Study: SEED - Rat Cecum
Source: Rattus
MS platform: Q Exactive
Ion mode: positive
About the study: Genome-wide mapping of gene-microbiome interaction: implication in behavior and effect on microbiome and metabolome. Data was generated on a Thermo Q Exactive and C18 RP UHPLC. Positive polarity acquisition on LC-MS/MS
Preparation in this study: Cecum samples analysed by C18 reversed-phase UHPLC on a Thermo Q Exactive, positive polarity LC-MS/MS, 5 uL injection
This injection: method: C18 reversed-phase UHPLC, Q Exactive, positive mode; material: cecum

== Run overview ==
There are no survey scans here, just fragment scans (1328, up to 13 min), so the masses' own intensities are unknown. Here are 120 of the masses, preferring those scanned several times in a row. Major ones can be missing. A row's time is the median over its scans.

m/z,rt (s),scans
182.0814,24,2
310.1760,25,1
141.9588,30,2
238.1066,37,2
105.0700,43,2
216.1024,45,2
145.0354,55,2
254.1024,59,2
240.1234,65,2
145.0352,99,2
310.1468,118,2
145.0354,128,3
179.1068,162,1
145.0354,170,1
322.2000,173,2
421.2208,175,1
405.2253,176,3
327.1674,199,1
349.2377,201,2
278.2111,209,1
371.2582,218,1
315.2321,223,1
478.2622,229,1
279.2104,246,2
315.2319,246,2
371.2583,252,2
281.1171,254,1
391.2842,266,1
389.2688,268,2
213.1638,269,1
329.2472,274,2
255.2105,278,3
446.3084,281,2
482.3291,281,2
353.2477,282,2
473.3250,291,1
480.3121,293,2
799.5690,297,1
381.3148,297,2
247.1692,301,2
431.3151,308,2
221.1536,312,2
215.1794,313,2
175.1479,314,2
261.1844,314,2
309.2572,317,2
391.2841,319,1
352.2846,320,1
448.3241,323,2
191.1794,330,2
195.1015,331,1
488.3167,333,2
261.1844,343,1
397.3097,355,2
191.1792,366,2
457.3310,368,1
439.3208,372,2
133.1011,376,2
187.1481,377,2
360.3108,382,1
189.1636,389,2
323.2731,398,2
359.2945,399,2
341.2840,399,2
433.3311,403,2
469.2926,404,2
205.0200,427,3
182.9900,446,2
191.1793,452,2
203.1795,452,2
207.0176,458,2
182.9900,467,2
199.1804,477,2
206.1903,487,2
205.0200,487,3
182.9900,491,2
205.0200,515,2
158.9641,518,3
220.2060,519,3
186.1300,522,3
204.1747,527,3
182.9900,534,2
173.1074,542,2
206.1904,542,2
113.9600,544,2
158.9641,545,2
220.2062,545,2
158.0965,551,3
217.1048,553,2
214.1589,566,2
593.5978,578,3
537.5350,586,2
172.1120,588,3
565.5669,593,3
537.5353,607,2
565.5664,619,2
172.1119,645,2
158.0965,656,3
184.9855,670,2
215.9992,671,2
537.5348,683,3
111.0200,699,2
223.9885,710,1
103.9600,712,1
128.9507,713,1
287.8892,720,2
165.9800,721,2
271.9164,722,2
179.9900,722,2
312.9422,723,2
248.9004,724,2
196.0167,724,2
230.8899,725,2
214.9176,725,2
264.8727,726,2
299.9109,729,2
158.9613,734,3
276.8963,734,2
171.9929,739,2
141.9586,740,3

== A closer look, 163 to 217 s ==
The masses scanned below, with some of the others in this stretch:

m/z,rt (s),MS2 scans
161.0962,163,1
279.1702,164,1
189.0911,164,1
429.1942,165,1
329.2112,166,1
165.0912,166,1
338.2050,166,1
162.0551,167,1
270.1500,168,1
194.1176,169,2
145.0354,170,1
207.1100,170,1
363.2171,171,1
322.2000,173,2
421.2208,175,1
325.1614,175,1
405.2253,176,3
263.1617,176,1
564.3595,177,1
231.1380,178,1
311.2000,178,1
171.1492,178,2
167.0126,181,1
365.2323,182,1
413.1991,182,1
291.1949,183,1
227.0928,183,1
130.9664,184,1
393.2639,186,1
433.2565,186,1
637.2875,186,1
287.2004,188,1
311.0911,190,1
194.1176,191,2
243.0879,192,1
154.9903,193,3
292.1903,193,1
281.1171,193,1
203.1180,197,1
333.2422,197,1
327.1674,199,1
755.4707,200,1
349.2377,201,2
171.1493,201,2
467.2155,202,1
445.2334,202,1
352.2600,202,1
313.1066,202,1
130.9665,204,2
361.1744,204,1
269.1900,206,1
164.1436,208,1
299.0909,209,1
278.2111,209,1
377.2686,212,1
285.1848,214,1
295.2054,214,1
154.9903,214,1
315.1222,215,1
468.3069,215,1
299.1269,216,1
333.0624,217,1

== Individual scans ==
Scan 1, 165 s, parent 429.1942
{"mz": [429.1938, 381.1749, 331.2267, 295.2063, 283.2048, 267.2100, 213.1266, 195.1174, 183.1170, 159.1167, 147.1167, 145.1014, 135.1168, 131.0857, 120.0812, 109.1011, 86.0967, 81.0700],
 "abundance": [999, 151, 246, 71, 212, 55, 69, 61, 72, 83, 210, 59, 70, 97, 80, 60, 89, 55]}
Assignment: By mass alone: 159.1167 C12H15+, 147.1167 C11H15+, 131.0857 C10H11+, 120.0812 C8H10N+, 86.0967 C5H12N+. No confident formula. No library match.

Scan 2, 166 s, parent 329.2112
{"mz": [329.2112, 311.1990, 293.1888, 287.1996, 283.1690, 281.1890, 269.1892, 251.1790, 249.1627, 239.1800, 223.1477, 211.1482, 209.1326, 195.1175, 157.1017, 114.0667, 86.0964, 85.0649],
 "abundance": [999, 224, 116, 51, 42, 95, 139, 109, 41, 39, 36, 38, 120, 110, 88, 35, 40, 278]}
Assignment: Losses from the precursor: C2H2O to 287.1996, C2H6O to 283.1690, C2H4O2 to 269.1892. By mass alone: 157.1017 C12H13+, 114.0667 C4H8N3O+, 86.0964 C5H12N+, 85.0649 C5H9O+. No confident formula. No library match.

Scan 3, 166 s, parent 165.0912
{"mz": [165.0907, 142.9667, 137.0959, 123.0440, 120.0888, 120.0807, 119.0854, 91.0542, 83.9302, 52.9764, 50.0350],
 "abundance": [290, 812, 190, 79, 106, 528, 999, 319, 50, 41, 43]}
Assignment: Losses from the precursor: CO to 137.0959, CH2O2 to 119.0854. By mass alone: 137.0959 C9H13O+, 123.0440 C7H7O2+, 120.0807 C8H10N+, 119.0854 C9H11+, 91.0542 C7H7+. No confident formula. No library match.

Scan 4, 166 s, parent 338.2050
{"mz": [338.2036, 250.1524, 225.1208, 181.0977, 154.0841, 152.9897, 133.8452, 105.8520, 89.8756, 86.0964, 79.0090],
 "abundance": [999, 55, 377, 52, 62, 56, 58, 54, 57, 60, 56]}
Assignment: Tentative composition C15H29N3NaO4+. (p = 0.81).
Structure candidates for C15H29N3O4 [M+Na]+, most likely first:
- 8% COC(=O)C(CC(C)C)NC(=O)CNC(=O)C(N)CC(C)C
- 6% CCCCC(N)C(=O)NC(C)C(=O)NC(CC(C)C)C(=O)O
- 3% CCC(C)C(NC(=O)CNC(=O)C(N)CC(C)C)C(=O)OC (in silico)
- 83% not listed

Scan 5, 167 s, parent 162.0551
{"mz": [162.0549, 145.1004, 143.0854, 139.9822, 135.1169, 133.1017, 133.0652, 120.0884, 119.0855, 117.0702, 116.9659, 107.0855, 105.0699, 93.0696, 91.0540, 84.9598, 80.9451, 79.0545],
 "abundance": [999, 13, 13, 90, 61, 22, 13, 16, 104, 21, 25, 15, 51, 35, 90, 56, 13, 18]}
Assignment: Tentative composition C9H8NO2+. A better scan would help confirm this.

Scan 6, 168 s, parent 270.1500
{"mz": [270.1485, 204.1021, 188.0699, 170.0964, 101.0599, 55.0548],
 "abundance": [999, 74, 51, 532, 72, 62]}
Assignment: Likely formula C17H20NO2 ([M]+, ion C17H20NO2+). (p = 0.78).
Structure candidates for C17H20NO2 [M]+, most likely first:
- 9% O=C(O)CCCC[n+]1ccc(Cc2ccccc2)cc1 (in silico)
- 8% O=C(O)CCCC[n+]1cccc(Cc2ccccc2)c1 (in silico)
- 83% not listed

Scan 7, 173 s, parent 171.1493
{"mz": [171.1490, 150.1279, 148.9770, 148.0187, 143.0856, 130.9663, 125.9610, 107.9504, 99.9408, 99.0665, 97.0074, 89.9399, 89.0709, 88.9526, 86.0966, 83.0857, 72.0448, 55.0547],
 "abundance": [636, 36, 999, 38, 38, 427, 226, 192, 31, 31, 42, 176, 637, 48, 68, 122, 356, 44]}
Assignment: Tentative composition C9H19N2O+. Some main peaks are unassigned, so the spectrum may be mixed.

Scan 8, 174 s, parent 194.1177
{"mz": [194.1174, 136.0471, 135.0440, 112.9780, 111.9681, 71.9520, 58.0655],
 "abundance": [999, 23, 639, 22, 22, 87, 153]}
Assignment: Losses from the precursor: C3H9N to 135.0440. [M]+ of C11H16NO2; best candidate, uncertain: (4-carboxyphenyl)methyl-trimethylazanium, C[N+](C)(C)Cc1ccc(C(=O)O)cc1. (p = 0.57).
Structure candidates for C11H16NO2 [M]+, most likely first:
- 57% (4-carboxyphenyl)methyl-trimethylazanium, C[N+](C)(C)Cc1ccc(C(=O)O)cc1
- 6% (3-carboxyphenyl)methyl-trimethylazanium, C[N+](C)(C)Cc1cccc(C(=O)O)c1
- 37% not listed

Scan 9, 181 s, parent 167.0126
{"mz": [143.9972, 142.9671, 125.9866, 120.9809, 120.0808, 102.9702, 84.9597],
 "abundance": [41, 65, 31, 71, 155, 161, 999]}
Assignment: Likely calcium adduct ion: CaC5H7N2O2+. (p = 0.86)

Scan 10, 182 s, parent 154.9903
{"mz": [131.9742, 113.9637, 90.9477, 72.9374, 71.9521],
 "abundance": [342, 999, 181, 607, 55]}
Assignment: Reads as inorganic or metal-containing ion. (p = 0.80)

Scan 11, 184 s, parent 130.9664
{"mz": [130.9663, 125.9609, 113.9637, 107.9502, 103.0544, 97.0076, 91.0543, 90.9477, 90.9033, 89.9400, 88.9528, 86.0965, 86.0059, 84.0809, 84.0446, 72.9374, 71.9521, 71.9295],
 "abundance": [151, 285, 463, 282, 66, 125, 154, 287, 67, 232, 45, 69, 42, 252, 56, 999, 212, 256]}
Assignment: Reads as inorganic or metal-containing ion. (p = 0.80)

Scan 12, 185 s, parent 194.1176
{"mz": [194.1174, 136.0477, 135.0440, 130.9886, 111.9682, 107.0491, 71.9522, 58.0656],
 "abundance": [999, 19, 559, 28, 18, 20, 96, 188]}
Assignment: Losses from the precursor: C3H9N to 135.0440. Likely formula C11H16NO2 ([M]+, ion C11H16NO2+). (p = 0.80).
Structure candidates for C11H16NO2 [M]+, most likely first:
- 48% (4-carboxyphenyl)methyl-trimethylazanium, C[N+](C)(C)Cc1ccc(C(=O)O)cc1
- 3% (3-carboxyphenyl)methyl-trimethylazanium, C[N+](C)(C)Cc1cccc(C(=O)O)c1
- 49% not listed

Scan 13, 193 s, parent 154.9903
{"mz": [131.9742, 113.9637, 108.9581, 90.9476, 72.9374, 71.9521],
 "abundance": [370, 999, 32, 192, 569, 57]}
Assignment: Reads as inorganic or metal-containing ion. (p = 0.80)

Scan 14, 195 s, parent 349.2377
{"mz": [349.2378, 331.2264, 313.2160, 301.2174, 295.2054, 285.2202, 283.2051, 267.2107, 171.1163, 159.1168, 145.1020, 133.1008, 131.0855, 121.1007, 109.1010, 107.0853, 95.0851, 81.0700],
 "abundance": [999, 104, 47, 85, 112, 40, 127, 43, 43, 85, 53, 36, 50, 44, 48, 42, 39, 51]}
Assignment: Losses from the precursor: H2O to 331.2264, 2 H2O to 313.2160, 3 H2O to 295.2054. [M+H]+ of C21H32O4; best candidate, uncertain: Alfadolone, CC12CC(=O)C3C(CCC4CC(O)CCC43C)C1CCC2C(=O)CO. (p = 0.60).
Structure candidates for C21H32O4 [M+H]+, most likely first:
- 60% Alfadolone, CC12CC(=O)C3C(CCC4CC(O)CCC43C)C1CCC2C(=O)CO
- 7% CC(=O)C1(O)CCC2C3CCC4CC(O)CCC4(C)C3C(=O)CC21C
- 5% CC12CCCCC1CCC1C2C2CC3(C(O)O2)C(C(=O)CO)CCC13
- 4% CC12CCC(O)CC1CCC1C2C(=O)CC2(C)C1CCC(=O)C2(C)O
- 24% not listed

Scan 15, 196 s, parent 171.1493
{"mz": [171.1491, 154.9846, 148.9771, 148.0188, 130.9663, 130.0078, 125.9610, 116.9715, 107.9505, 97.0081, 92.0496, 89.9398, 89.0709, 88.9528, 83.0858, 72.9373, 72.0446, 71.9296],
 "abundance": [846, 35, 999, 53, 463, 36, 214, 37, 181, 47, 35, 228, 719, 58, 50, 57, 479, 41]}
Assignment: Tentative composition C9H19N2O+.

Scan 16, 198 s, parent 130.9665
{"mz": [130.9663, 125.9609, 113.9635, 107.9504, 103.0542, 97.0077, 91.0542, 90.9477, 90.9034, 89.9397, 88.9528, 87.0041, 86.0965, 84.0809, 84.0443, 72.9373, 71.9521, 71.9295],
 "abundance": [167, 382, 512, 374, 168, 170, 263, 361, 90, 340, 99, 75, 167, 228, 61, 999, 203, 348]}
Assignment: Reads as inorganic or metal-containing ion. (p = 0.80)

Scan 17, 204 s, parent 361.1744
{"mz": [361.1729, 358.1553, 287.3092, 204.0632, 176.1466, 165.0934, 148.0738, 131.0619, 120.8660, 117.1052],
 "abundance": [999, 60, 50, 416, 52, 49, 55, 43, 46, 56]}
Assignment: The ion is C17H26N2NaO5+. A better scan would help confirm this. (p = 0.90)

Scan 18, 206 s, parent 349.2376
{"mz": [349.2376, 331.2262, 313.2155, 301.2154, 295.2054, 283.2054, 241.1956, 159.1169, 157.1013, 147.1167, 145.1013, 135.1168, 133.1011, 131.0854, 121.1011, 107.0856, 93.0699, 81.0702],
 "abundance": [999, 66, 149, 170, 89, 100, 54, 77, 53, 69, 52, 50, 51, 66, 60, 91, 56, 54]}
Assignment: Losses from the precursor: H2O to 331.2262, 2 H2O to 313.2155, 3 H2O to 295.2054. [M+H]+ of C21H32O4; best candidate, uncertain: Alfadolone, CC12CC(=O)C3C(CCC4CC(O)CCC43C)C1CCC2C(=O)CO. (p = 0.61). Likely class: Steroids and steroid derivatives.
Structure candidates for C21H32O4 [M+H]+, most likely first:
- 61% Alfadolone, CC12CC(=O)C3C(CCC4CC(O)CCC43C)C1CCC2C(=O)CO
- 7% CC(=O)C1(O)CCC2C3CCC4CC(O)CCC4(C)C3C(=O)CC21C
- 5% CC12CCCCC1CCC1C2C2CC3(C(O)O2)C(C(=O)CO)CCC13
- 4% CC12CCC(O)CC1CCC1C2C(=O)CC2(C)C1CCC(=O)C2(C)O
- 23% not listed

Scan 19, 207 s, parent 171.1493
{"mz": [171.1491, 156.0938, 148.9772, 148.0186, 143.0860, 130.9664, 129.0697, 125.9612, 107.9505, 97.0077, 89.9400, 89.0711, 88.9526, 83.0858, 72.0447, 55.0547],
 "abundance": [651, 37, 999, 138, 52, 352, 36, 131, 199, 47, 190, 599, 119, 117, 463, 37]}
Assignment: Tentative composition C9H19N2O+.

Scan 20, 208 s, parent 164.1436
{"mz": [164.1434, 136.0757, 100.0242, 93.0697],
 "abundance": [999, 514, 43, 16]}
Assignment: The ion is C11H18N+.

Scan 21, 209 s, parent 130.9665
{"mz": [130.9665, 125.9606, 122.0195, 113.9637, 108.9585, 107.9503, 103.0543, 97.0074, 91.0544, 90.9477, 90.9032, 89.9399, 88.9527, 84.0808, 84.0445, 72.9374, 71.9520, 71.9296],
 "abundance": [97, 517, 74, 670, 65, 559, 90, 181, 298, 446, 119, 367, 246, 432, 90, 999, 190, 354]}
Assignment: Reads as inorganic or metal-containing ion. (p = 0.80)

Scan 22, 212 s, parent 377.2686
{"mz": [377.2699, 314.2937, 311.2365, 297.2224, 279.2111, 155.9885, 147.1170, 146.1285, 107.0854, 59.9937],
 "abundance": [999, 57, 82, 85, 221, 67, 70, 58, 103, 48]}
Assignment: Tentative composition C23H37O4+. (p = 0.79).
Structure candidates for C23H36O4 [M+H]+, most likely first:
- 17% CC(=O)C1(C)CCC2C3CC(C)(O)C4(O)CC(=O)CCC4(C)C3CCC21C
- 11% COCOC1CCC2(C)C3CCC4(C)C(C(C)=O)CCC4C3CC3OC32C1
- 72% not listed

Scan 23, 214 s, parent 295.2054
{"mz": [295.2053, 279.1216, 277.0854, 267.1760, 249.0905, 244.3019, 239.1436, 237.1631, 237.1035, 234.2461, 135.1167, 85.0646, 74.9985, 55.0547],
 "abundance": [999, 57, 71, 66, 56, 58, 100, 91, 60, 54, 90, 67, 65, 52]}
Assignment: Losses from the precursor: C4H8 to 239.1436. The ion is C21H27O+. A better scan would help confirm this.

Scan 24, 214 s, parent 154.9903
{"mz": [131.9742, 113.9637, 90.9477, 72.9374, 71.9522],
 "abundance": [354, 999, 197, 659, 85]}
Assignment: Reads as inorganic or metal-containing ion. (p = 0.80)

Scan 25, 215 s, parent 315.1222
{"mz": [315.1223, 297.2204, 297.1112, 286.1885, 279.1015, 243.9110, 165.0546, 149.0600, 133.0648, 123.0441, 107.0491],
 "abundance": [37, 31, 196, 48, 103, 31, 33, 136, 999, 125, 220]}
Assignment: Losses from the precursor: H2O to 297.1112, 2 H2O to 279.1015. Likely formula C18H18O5 ([M+H]+, ion C18H19O5+). (p = 0.98). Likely class: Furanoid lignans.
Structure candidates for C18H18O5 [M+H]+, most likely first:
- 26% 5-Hydroxyenterolactone, O=C1OCC(Cc2cccc(O)c2)C1Cc1cc(O)cc(O)c1
- 10% 4'-Hydroxyenterolactone, O=C1OCC(Cc2ccc(O)c(O)c2)C1Cc1cccc(O)c1
- 8% 4-Hydroxyenterolactone, O=C1OCC(Cc2cccc(O)c2)C1Cc1ccc(O)c(O)c1
- 4% 6'-Hydroxyenterolactone, O=C1OCC(Cc2cc(O)ccc2O)C1Cc1cccc(O)c1
- 4% 6-Hydroxyenterolactone, O=C1OCC(Cc2cccc(O)c2)C1Cc1cc(O)ccc1O
- 48% not listed

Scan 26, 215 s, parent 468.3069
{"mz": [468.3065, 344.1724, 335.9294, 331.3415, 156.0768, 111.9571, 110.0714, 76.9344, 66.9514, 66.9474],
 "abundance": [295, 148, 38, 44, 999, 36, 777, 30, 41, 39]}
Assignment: Tentative composition C24H42N3O6+. (p = 0.65)

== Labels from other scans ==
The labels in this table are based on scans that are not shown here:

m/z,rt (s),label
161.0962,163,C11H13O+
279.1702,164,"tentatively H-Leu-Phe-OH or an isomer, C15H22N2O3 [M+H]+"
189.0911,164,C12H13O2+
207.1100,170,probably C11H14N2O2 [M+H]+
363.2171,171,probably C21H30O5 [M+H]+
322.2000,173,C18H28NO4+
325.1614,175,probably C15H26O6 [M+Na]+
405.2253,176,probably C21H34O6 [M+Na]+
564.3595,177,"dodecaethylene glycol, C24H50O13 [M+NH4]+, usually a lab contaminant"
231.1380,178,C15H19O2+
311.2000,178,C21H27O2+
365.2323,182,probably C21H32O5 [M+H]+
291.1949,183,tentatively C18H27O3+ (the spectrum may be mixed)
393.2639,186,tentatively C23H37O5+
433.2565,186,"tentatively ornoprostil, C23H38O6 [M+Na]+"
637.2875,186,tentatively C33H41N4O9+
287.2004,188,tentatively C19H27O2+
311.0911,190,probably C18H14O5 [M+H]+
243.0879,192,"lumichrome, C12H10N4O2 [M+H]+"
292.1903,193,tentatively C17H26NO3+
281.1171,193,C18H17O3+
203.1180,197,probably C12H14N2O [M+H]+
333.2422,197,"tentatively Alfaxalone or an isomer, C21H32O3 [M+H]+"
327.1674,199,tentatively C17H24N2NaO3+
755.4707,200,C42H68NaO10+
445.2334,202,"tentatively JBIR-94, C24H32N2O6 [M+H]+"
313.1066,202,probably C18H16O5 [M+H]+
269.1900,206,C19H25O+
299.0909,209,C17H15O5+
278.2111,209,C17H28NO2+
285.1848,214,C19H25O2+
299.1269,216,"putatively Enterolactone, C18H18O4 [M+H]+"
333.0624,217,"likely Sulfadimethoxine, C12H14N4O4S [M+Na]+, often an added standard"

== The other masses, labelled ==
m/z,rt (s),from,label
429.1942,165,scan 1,unassigned
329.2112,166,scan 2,unassigned
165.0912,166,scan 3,unassigned
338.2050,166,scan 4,tentatively C15H29N3NaO4+
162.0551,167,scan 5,tentatively C9H8NO2+
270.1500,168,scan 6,probably C17H20NO2 [M]+
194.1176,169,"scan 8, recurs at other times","tentatively (4-carboxyphenyl)methyl-trimethylazanium, C11H16NO2 [M]+, usually a lab contaminant (perhaps background, or a peak's tail)"
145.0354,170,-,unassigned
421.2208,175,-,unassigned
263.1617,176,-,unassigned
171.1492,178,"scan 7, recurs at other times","tentatively C9H19N2O+ (the spectrum may be mixed) (perhaps background, or a peak's tail)"
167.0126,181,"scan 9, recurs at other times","probably a calcium adduct ion (perhaps background, or a peak's tail)"
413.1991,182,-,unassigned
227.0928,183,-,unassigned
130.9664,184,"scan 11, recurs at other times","probably an inorganic or metal-containing ion (perhaps background, or a peak's tail)"
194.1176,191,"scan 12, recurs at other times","probably C11H16NO2 [M]+ (perhaps background, or a peak's tail)"
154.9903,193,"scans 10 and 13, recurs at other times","probably an inorganic or metal-containing ion (perhaps background, or a peak's tail)"
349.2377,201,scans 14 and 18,"tentatively Alfadolone, C21H32O4 [M+H]+"
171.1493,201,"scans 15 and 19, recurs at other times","tentatively C9H19N2O+ (perhaps background, or a peak's tail)"
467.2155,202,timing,probably [M+Na]+ of the molecule that gives 445.2334 (tentatively JBIR-94)
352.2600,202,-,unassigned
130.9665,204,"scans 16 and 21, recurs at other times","probably an inorganic or metal-containing ion (perhaps background, or a peak's tail)"
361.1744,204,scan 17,probably C17H26N2NaO5+
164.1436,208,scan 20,probably C11H18N+
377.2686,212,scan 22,tentatively C23H37O4+
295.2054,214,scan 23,probably C21H27O+
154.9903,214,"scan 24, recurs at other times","probably an inorganic or metal-containing ion (perhaps background, or a peak's tail)"
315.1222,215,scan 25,probably C18H18O5 [M+H]+
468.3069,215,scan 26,tentatively C24H42N3O6+

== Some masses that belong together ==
- At 202 s, 2 masses probably come from one molecule, tentatively JBIR-94 (C24H32N2O6): 445.2334 [M+H]+ and 467.2155 [M+Na]+.